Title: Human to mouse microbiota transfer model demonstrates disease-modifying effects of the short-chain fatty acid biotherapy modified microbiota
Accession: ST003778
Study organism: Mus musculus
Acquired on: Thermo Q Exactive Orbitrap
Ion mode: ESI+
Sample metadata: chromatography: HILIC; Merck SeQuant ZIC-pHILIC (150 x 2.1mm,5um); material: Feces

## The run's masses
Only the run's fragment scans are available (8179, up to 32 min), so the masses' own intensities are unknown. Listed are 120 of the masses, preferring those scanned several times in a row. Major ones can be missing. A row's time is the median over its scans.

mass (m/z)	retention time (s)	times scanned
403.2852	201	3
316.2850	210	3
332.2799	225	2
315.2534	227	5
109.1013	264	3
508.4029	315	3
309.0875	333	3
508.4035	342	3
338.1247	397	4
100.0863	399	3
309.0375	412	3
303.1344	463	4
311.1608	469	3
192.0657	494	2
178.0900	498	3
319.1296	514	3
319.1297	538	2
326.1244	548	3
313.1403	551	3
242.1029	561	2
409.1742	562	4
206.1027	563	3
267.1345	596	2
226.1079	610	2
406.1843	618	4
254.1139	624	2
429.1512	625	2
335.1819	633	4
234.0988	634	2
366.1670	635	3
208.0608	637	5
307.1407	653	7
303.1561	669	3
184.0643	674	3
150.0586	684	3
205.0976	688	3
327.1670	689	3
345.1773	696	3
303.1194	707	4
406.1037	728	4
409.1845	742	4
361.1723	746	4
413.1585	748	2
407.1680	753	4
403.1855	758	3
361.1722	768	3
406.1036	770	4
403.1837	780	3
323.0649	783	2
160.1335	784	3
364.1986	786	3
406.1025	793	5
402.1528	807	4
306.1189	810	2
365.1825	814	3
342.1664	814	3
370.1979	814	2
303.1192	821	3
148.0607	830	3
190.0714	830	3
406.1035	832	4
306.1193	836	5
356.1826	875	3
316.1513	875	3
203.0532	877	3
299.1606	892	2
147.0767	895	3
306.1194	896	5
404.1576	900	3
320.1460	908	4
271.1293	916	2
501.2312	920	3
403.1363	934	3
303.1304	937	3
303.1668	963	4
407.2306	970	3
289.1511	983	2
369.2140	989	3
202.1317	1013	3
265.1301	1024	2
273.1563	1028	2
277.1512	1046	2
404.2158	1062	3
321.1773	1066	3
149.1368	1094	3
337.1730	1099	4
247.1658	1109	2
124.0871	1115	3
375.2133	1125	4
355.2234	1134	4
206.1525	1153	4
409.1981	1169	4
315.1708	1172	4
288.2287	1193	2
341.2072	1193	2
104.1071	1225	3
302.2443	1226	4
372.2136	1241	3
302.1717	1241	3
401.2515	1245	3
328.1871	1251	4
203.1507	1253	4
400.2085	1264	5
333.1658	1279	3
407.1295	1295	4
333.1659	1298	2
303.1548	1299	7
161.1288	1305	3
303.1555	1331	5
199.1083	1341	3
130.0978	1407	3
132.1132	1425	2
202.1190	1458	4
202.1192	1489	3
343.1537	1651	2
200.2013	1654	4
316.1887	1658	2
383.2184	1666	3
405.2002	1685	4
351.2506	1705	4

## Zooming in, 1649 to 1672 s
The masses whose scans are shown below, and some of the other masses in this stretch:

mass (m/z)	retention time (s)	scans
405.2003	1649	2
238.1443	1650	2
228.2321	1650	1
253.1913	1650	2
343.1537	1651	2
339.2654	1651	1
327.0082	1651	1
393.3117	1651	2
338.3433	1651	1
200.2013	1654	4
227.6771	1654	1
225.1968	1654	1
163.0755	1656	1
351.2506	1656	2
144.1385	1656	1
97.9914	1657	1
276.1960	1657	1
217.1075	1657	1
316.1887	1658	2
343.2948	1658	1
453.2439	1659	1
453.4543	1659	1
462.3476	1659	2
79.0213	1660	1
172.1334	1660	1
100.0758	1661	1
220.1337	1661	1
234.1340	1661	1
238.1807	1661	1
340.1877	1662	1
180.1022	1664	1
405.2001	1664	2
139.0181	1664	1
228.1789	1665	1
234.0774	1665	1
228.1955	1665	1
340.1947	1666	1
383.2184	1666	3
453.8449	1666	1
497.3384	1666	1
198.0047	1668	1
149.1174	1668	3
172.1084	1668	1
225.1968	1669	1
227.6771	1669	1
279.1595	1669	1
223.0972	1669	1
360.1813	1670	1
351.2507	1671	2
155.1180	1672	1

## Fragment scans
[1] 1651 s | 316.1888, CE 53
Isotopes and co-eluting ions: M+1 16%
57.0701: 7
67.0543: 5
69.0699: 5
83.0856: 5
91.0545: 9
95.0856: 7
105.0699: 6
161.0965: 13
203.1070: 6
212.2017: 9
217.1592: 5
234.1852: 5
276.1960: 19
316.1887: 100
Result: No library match. No formula scored well. By mass alone: 105.0699 C8H9+, 95.0856 C7H11+, 91.0545 C7H7+, 83.0856 C6H11+, 69.0699 C5H9+, 67.0543 C5H7+, 57.0701 C4H9+. Possible markers: 91.0545 (benzyl or tropylium).

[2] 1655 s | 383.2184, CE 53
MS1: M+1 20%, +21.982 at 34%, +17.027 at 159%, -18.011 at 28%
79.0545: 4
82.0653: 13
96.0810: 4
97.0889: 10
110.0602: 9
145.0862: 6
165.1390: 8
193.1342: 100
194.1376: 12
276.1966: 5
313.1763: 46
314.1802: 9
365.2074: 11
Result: Best ion formula, uncertain: C19H31N2O6+. This ion alone may not settle the call.
Assigned peaks:
- 79.0545 C6H7+
- 82.0653 C5H8N+
- 96.0810 C6H10N+
- 110.0602 C6H8NO+
- 145.0862 C7H13O3+
- 165.1390 C10H17N2+
- 193.1342 C11H17N2O+
- 276.1966 C17H26NO2+
- 313.1763 C15H25N2O5+ (loss of C4H6O)
- 365.2074 C19H29N2O5+ (loss of H2O)

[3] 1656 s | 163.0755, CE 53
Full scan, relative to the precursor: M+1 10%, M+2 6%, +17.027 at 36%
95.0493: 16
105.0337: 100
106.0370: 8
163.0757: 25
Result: Composition C10H11O2+; not identified further.
Assigned peaks:
- 95.0493 C6H7O+ (loss of C4H4O)
- 105.0337 C7H5O+ (loss of C3H6O)
- 163.0757 C10H11O2+ (precursor)

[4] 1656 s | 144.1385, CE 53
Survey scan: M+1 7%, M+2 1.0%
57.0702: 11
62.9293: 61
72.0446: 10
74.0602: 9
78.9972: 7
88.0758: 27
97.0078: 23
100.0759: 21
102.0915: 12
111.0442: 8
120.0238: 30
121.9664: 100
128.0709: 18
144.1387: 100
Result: Ion C8H18NO+, likely [M+H]+ of C8H17NO; structure open. Much of the strong signal is not assigned to this ion.

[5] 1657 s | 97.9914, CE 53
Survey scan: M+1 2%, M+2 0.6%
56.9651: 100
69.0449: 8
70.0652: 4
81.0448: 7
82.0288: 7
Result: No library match. No formula scored well.

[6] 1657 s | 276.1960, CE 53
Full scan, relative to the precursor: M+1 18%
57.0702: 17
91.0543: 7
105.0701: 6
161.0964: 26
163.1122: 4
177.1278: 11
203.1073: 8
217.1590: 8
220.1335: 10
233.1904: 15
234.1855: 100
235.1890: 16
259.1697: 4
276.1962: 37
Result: Ion C17H26NO2+, likely [M+H]+ of C17H25NO2; structure open.
Assigned peaks:
- 57.0702 C4H9+
- 91.0543 C7H7+
- 105.0701 C8H9+
- 161.0964 C11H13O+
- 163.1122 C11H15O+
- 177.1278 C12H17O+ (loss of C5H9NO)
- 203.1073 C13H15O2+ (loss of C4H11N)
- 217.1590 C15H21O+ (loss of C2H5NO)
- 220.1335 C13H18NO2+ (loss of C4H8)
- 233.1904 C16H25O+ (loss of HNCO)
- 234.1855 C15H24NO+ (loss of C2H2O)
- 259.1697 C17H23O2+ (loss of NH3)
- 276.1962 C17H26NO2+ (precursor)

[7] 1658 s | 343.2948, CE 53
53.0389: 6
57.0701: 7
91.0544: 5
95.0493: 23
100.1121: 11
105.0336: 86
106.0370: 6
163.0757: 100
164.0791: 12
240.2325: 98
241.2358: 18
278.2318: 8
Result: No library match. No formula scored well. By mass alone: 100.1121 C6H14N+, 95.0493 C6H7O+, 91.0544 C7H7+, 57.0701 C4H9+, 53.0389 C4H5+. The spectrum may be mixed.

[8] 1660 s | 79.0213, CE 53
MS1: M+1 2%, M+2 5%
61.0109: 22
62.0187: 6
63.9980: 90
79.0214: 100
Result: Dimethyl sulfoxide, C[S+](C)[O-]; C2H6OS, [M+H]+. No standard was run.
Assigned peaks:
- 61.0109 C2H5S+ (loss of H2O)
- 79.0214 C2H7OS+ (precursor)
Structure candidates for C2H6OS [M+H]+, most likely first:
- Dimethyl sulfoxide, C[S+](C)[O-], p=90%
- something else, p=10%

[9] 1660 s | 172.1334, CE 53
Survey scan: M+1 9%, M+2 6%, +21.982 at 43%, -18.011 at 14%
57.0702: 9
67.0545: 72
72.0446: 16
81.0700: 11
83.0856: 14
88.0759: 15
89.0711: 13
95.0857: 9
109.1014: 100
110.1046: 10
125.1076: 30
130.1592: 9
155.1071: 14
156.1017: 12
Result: Composition C9H18NO2+; not identified further.
Assigned peaks:
- 57.0702 C4H9+
- 67.0545 C5H7+
- 72.0446 C3H6NO+
- 81.0700 C6H9+ (loss of C3H9NO2)
- 83.0856 C6H11+ (loss of C3H7NO2)
- 88.0759 C4H10NO+ (loss of C5H8O)
- 95.0857 C7H11+ (loss of C2H7NO2)
- 109.1014 C8H13+ (loss of CH5NO2)
- 155.1071 C9H15O2+ (loss of NH3)
- 156.1017 C8H14NO2+ (loss of CH4)

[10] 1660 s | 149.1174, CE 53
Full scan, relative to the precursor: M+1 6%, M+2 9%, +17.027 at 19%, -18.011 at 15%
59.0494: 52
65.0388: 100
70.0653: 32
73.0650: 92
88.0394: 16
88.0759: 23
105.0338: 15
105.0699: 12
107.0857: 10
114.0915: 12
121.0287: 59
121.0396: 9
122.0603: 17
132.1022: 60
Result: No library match. No formula scored well. By mass alone: 88.0759 C4H10NO+, 73.0650 C4H9O+, 70.0653 C4H8N+, 59.0494 C3H7O+. Possible markers: 70.0653 (proline immonium).

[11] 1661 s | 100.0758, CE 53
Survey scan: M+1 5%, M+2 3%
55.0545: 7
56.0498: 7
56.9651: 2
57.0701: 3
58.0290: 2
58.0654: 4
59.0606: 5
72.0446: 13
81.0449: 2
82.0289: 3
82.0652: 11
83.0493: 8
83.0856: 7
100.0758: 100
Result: Composition C5H10NO+; not identified further.
Assigned peaks:
- 55.0545 C4H7+ (loss of CH3NO)
- 56.0498 C3H6N+ (loss of C2H4O)
- 57.0701 C4H9+ (loss of HNCO)
- 58.0290 C2H4NO+ (loss of C3H6)
- 58.0654 C3H8N+ (loss of C2H2O)
- 72.0446 C3H6NO+ (loss of C2H4)
- 82.0652 C5H8N+ (loss of H2O)
- 83.0493 C5H7O+ (loss of NH3)
- 100.0758 C5H10NO+ (precursor)

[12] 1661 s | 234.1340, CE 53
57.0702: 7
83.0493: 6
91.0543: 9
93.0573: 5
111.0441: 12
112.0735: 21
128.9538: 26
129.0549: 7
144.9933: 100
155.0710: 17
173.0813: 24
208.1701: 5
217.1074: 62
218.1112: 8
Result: Composition C10H20NO5+; not identified further. The spectrum may be mixed.

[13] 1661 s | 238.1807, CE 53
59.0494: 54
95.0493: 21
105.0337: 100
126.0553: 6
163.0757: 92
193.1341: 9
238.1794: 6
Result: Best ion formula, uncertain: C14H24NO2+. The spectrum may be mixed.
Assigned peaks:
- 59.0494 C3H7O+
- 95.0493 C6H7O+
- 105.0337 C7H5O+
- 126.0553 C6H8NO2+
- 238.1794 C14H24NO2+ (precursor)

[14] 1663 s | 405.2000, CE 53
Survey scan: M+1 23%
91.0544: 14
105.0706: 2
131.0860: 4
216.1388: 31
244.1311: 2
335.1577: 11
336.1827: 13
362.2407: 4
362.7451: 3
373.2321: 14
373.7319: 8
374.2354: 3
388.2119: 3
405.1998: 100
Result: Ion C19H30N2NaO6+, likely [M+Na]+ of C19H30N2O6; structure open. This ion alone may not settle the call.
Assigned peaks:
- 91.0544 C7H7+
- 105.0706 C8H9+
- 131.0860 C10H11+
- 216.1388 C14H18NO+
- 244.1311 C13H19NNaO2+
- 335.1577 C15H24N2NaO5+ (loss of C4H6O)
- 405.1998 C19H30N2NaO6+ (precursor)

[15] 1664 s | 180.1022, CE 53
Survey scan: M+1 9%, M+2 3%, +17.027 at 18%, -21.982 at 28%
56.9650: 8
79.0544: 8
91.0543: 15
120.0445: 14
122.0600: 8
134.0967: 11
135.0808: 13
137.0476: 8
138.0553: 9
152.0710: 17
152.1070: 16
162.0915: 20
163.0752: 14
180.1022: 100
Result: Ion C10H14NO2+, likely [M+H]+ of C10H13NO2; structure open.
Assigned peaks:
- 79.0544 C6H7+
- 91.0543 C7H7+ (loss of C3H7NO2)
- 120.0445 C7H6NO+ (loss of C3H8O)
- 122.0600 C7H8NO+ (loss of C3H6O)
- 134.0967 C9H12N+ (loss of CH2O2)
- 135.0808 C9H11O+ (loss of CH3NO)
- 137.0476 C7H7NO2+•
- 138.0553 C7H8NO2+ (loss of C3H6)
- 152.0710 C8H10NO2+ (loss of C2H4)
- 152.1070 C9H14NO+ (loss of CO)
- 162.0915 C10H12NO+ (loss of H2O)
- 163.0752 C10H11O2+ (loss of NH3)
- 180.1022 C10H14NO2+ (precursor)
Structure candidates for C10H13NO2 [M+H]+, most likely first:
- 3-amino-2-methyl-5-propan-2-ylcyclohexa-2,5-diene-1,4-dione, CC1=C(N)C(=O)C(C(C)C)=CC1=O, p=7%
- CC1=CC(=O)C(C(C)C)=C(N)C1=O (in silico), p=6%
- something else, p=87%

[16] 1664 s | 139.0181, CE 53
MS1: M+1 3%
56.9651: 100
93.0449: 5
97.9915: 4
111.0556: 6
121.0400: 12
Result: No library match. No formula scored well. By mass alone: 93.0449 C5H5N2+.

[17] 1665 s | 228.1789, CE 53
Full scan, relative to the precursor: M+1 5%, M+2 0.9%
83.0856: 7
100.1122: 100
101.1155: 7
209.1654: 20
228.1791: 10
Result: Tentatively 1,8-diazacyclotetradecane-2,7-dione, O=C1CCCCC(=O)NCCCCCCN1 (C12H22N2O2, [M+H]+). The selected precursor is its M+1 isotope peak.

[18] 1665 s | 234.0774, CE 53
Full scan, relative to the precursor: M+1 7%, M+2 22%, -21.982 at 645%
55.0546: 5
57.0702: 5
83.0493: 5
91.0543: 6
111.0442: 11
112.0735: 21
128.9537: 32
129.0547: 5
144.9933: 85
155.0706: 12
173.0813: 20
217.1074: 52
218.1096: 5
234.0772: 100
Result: Best ion formula, uncertain: C7H17NNaO4S+.
Assigned peaks:
- 55.0546 C4H7+
- 57.0702 C4H9+
- 83.0493 C5H7O+
- 91.0543 C7H7+
- 111.0442 C6H7O2+
- 112.0735 C4H11NNaO+
- 129.0547 C6H9O3+
- 144.9933 C3H6NaO3S+ (loss of C4H11NO)
- 234.0772 C7H17NNaO4S+ (precursor)
Structure candidates for C7H17NO4S [M+Na]+, most likely first:
- C[N+](C)(CCO)CCCS(=O)(=O)[O-], p=29%
- something else, p=71%

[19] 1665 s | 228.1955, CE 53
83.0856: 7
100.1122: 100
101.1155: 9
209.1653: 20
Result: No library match. Candidate ion formulas, none certain: C13H26NO2+, score 0.25. By mass alone: 100.1122 C6H14N+, 83.0856 C6H11+. The spectrum may be mixed.

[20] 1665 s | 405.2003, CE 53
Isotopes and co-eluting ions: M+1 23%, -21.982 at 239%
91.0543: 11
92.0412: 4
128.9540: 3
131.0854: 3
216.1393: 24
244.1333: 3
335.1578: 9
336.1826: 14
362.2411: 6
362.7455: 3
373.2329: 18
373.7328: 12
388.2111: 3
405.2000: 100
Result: Composition C19H30N2NaO6+; not identified further. This ion alone may not settle the call.

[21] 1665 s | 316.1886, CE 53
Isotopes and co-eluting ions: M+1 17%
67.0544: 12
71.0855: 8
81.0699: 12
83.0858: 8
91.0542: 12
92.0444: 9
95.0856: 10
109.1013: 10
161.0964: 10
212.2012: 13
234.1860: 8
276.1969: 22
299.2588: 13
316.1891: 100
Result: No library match. No formula scored well. By mass alone: 109.1013 C8H13+, 95.0856 C7H11+, 91.0542 C7H7+, 83.0858 C6H11+, 81.0699 C6H9+, 71.0855 C5H11+, 67.0544 C5H7+. Possible markers: 91.0542 (benzyl or tropylium).

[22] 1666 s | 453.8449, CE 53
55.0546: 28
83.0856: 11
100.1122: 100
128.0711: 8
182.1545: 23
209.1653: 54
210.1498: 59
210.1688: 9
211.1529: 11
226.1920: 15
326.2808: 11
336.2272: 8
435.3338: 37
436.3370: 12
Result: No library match. No formula scored well. By mass alone: 128.0711 C6H10NO2+, 100.1122 C6H14N+, 83.0856 C6H11+, 55.0546 C4H7+. The spectrum may be mixed.

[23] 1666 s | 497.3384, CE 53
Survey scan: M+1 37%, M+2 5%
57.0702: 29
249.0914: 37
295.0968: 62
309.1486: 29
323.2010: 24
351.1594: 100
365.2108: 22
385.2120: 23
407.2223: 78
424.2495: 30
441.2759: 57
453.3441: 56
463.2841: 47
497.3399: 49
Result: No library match. Candidate ion formulas, none certain: C30H45N2O4+, score 0.60. The first would be C30H44N2O4 as [M+H]+. Assuming C30H45N2O4+: fragment formulas: 441.2759 C26H37N2O4+, 424.2495 C26H34NO4+, 385.2120 C22H29N2O4+, 365.2108 C24H29O3+, 323.2010 C22H27O2+, 309.1486 C20H21O3+, 249.0914 C17H13O2+, 57.0702 C4H9+. Mass differences fit C4H8 to 441.2759.

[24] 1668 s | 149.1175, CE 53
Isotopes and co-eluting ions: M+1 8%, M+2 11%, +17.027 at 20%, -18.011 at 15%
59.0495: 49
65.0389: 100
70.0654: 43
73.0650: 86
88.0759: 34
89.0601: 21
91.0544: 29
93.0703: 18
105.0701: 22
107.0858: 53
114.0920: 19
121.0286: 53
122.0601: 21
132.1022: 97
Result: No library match. No formula scored well. By mass alone: 89.0601 C4H9O2+, 88.0759 C4H10NO+, 73.0650 C4H9O+, 70.0654 C4H8N+, 59.0495 C3H7O+. Possible markers: 89.0601 (polyethylene glycol unit), 70.0654 (proline immonium).

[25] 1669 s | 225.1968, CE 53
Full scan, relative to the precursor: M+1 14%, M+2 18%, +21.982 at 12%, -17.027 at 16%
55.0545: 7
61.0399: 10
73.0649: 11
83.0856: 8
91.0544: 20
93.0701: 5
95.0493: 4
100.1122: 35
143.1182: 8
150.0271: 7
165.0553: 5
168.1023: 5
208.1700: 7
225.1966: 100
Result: [M+H]+ of C13H24N2O; a weak lead is Dicyclohexylurea, O=C(NC1CCCCC1)NC1CCCCC1 or something close to it.
Assigned peaks:
- 55.0545 C4H7+
- 73.0649 C4H9O+
- 83.0856 C6H11+
- 91.0544 C7H7+
- 93.0701 C7H9+
- 95.0493 C6H7O+
- 100.1122 C6H14N+
- 143.1182 C7H15N2O+ (loss of C6H10)
- 208.1700 C13H22NO+ (loss of NH3)
- 225.1966 C13H25N2O+ (precursor)
Structure candidates for C13H24N2O [M+H]+, most likely first:
- Dicyclohexylurea, O=C(NC1CCCCC1)NC1CCCCC1, p=26%
- something else, p=74%

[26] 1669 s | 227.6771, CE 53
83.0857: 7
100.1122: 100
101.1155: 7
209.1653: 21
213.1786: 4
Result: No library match. No formula scored well. The spectrum may be mixed.

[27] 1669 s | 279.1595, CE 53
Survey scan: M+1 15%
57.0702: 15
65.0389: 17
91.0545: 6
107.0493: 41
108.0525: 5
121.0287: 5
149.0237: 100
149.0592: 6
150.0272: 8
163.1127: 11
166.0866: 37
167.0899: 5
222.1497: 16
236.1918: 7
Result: Ion C16H23O4+, likely [M+H]+ of C16H22O4; structure open. Class: Benzene and substituted derivatives.
Assigned peaks:
- 57.0702 C4H9+
- 65.0389 C5H5+
- 91.0545 C7H7+
- 107.0493 C7H7O+
- 121.0287 C7H5O2+
- 149.0237 C8H5O3+
- 149.0592 C9H9O2+
- 163.1127 C11H15O+
Structure candidates for C16H22O4 [M+H]+, most likely first:
- Dibutyl phthalate, CCCCOC(=O)c1ccccc1C(=O)OCCCC, p=26%
- Octyl hydrogen phthalate, CCCCCCCCOC(=O)c1ccccc1C(=O)O, p=8%
- Diisobutyl phthalate, CC(C)COC(=O)c1ccccc1C(=O)OCC(C)C, p=5%
- something else, p=61%

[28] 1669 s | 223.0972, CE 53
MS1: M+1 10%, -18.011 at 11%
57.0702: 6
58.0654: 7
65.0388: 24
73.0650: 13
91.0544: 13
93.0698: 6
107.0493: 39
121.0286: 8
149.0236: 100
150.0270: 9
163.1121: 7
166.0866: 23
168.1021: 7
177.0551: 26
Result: Likely Diethyl phthalate, CCOC(=O)c1ccccc1C(=O)OCC (C12H14O4, [M+H]+).
Assigned peaks:
- 57.0702 C4H9+
- 65.0388 C5H5+
- 73.0650 C4H9O+
- 91.0544 C7H7+
- 93.0698 C7H9+
- 107.0493 C7H7O+
- 121.0286 C7H5O2+
- 149.0236 C8H5O3+ (loss of C4H10O)
- 177.0551 C10H9O3+ (loss of C2H6O)
Structure candidates for C12H14O4 [M+H]+, most likely first:
- Diethyl phthalate, CCOC(=O)c1ccccc1C(=O)OCC, p=78%
- 2,2-diethoxy-1-benzofuran-3-one, CCOC1(OCC)Oc2ccccc2C1=O, p=7%
- Monobutyl phthalate, CCCCOC(=O)c1ccccc1C(=O)O, p=6%
- 3,3-diethoxy-2-benzofuran-1-one, CCOC1(OCC)OC(=O)c2ccccc21, p=5%
- something else, p=4%

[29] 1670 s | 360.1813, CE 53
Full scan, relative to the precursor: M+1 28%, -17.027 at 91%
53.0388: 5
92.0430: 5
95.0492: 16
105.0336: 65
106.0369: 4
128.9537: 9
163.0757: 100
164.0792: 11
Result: Tentatively Di(propylene glycol) dibenzoate, CC(COCC(C)OC(=O)c1ccccc1)OC(=O)c1ccccc1 (C20H22O5, [M+NH4]+). Class: Benzene and substituted derivatives.
Assigned peaks:
- 53.0388 C4H5+
- 95.0492 C6H7O+
- 105.0336 C7H5O+
- 163.0757 C10H11O2+
Structure candidates for C20H22O5 [M+NH4]+, most likely first:
- Di(propylene glycol) dibenzoate, CC(COCC(C)OC(=O)c1ccccc1)OC(=O)c1ccccc1, p=61%
- 2-(2-benzoyloxypropoxy)propyl benzoate, CC(COC(=O)c1ccccc1)OCC(C)OC(=O)c1ccccc1, p=14%
- 2-(1-benzoyloxypropan-2-yloxy)propyl benzoate, CC(COC(=O)c1ccccc1)OC(C)COC(=O)c1ccccc1, p=6%
- 3-(3-benzoyloxypropoxy)propyl benzoate, O=C(OCCCOCCCOC(=O)c1ccccc1)c1ccccc1, p=4%
- something else, p=15%

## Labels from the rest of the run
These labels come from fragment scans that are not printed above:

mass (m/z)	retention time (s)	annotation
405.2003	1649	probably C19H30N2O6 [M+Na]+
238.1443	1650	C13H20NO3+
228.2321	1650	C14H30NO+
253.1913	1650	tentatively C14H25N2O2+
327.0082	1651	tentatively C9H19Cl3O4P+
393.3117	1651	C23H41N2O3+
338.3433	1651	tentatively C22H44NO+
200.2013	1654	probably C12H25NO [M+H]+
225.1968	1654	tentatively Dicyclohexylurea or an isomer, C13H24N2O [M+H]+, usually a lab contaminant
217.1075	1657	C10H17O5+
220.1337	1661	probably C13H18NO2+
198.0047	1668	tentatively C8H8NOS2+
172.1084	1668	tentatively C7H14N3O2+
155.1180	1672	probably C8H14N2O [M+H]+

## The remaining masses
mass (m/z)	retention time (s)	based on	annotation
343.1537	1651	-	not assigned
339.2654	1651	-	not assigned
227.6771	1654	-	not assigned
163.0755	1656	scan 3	C10H11O2+
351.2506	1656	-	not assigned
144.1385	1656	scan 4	probably C8H17NO [M+H]+ (the spectrum may be mixed)
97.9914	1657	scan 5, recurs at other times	not assigned (perhaps background, or a peak's tail)
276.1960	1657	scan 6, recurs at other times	probably C17H25NO2 [M+H]+ (perhaps background, or a peak's tail)
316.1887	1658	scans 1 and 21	not assigned
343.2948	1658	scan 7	not assigned
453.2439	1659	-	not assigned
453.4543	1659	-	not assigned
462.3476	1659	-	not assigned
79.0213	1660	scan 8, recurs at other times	Dimethyl sulfoxide, C2H6OS [M+H]+, usually a lab contaminant (perhaps background, or a peak's tail)
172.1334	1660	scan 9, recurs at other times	C9H18NO2+ (perhaps background, or a peak's tail)
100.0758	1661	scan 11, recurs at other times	C5H10NO+ (perhaps background, or a peak's tail)
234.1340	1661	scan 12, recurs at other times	probably C10H20NO5+ (the spectrum may be mixed) (perhaps background, or a peak's tail)
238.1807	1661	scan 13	tentatively C14H24NO2+ (the spectrum may be mixed)
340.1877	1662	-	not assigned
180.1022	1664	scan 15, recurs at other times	probably C10H13NO2 [M+H]+ (perhaps background, or a peak's tail)
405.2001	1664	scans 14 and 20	probably C19H30N2O6 [M+Na]+
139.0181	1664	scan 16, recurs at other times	not assigned (perhaps background, or a peak's tail)
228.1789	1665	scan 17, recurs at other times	perhaps an isotope peak of C12H23N2O2+ (perhaps background, or a peak's tail)
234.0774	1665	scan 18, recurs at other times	tentatively C7H17NNaO4S+ (perhaps background, or a peak's tail)
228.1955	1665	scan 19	not assigned
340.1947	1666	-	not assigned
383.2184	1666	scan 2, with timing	probably [M+H]+ of the molecule that gives 405.2001 (C19H30N2O6)
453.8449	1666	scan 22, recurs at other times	not assigned (perhaps background, or a peak's tail)
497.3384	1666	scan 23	not assigned
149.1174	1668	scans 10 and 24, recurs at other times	not assigned (perhaps background, or a peak's tail)
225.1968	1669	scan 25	tentatively Dicyclohexylurea or an isomer, C13H24N2O [M+H]+, usually a lab contaminant
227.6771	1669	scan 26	not assigned
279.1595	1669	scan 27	probably C16H22O4 [M+H]+
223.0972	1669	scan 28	likely Diethyl phthalate, C12H14O4 [M+H]+, usually a lab contaminant
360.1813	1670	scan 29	tentatively Di(propylene glycol) dibenzoate, C20H22O5 [M+NH4]+, usually a lab contaminant
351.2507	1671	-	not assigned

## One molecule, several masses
- At 1664 s, 2 masses probably come from one molecule, C19H30N2O6: 405.2001 [M+Na]+ and 383.2184 [M+H]+.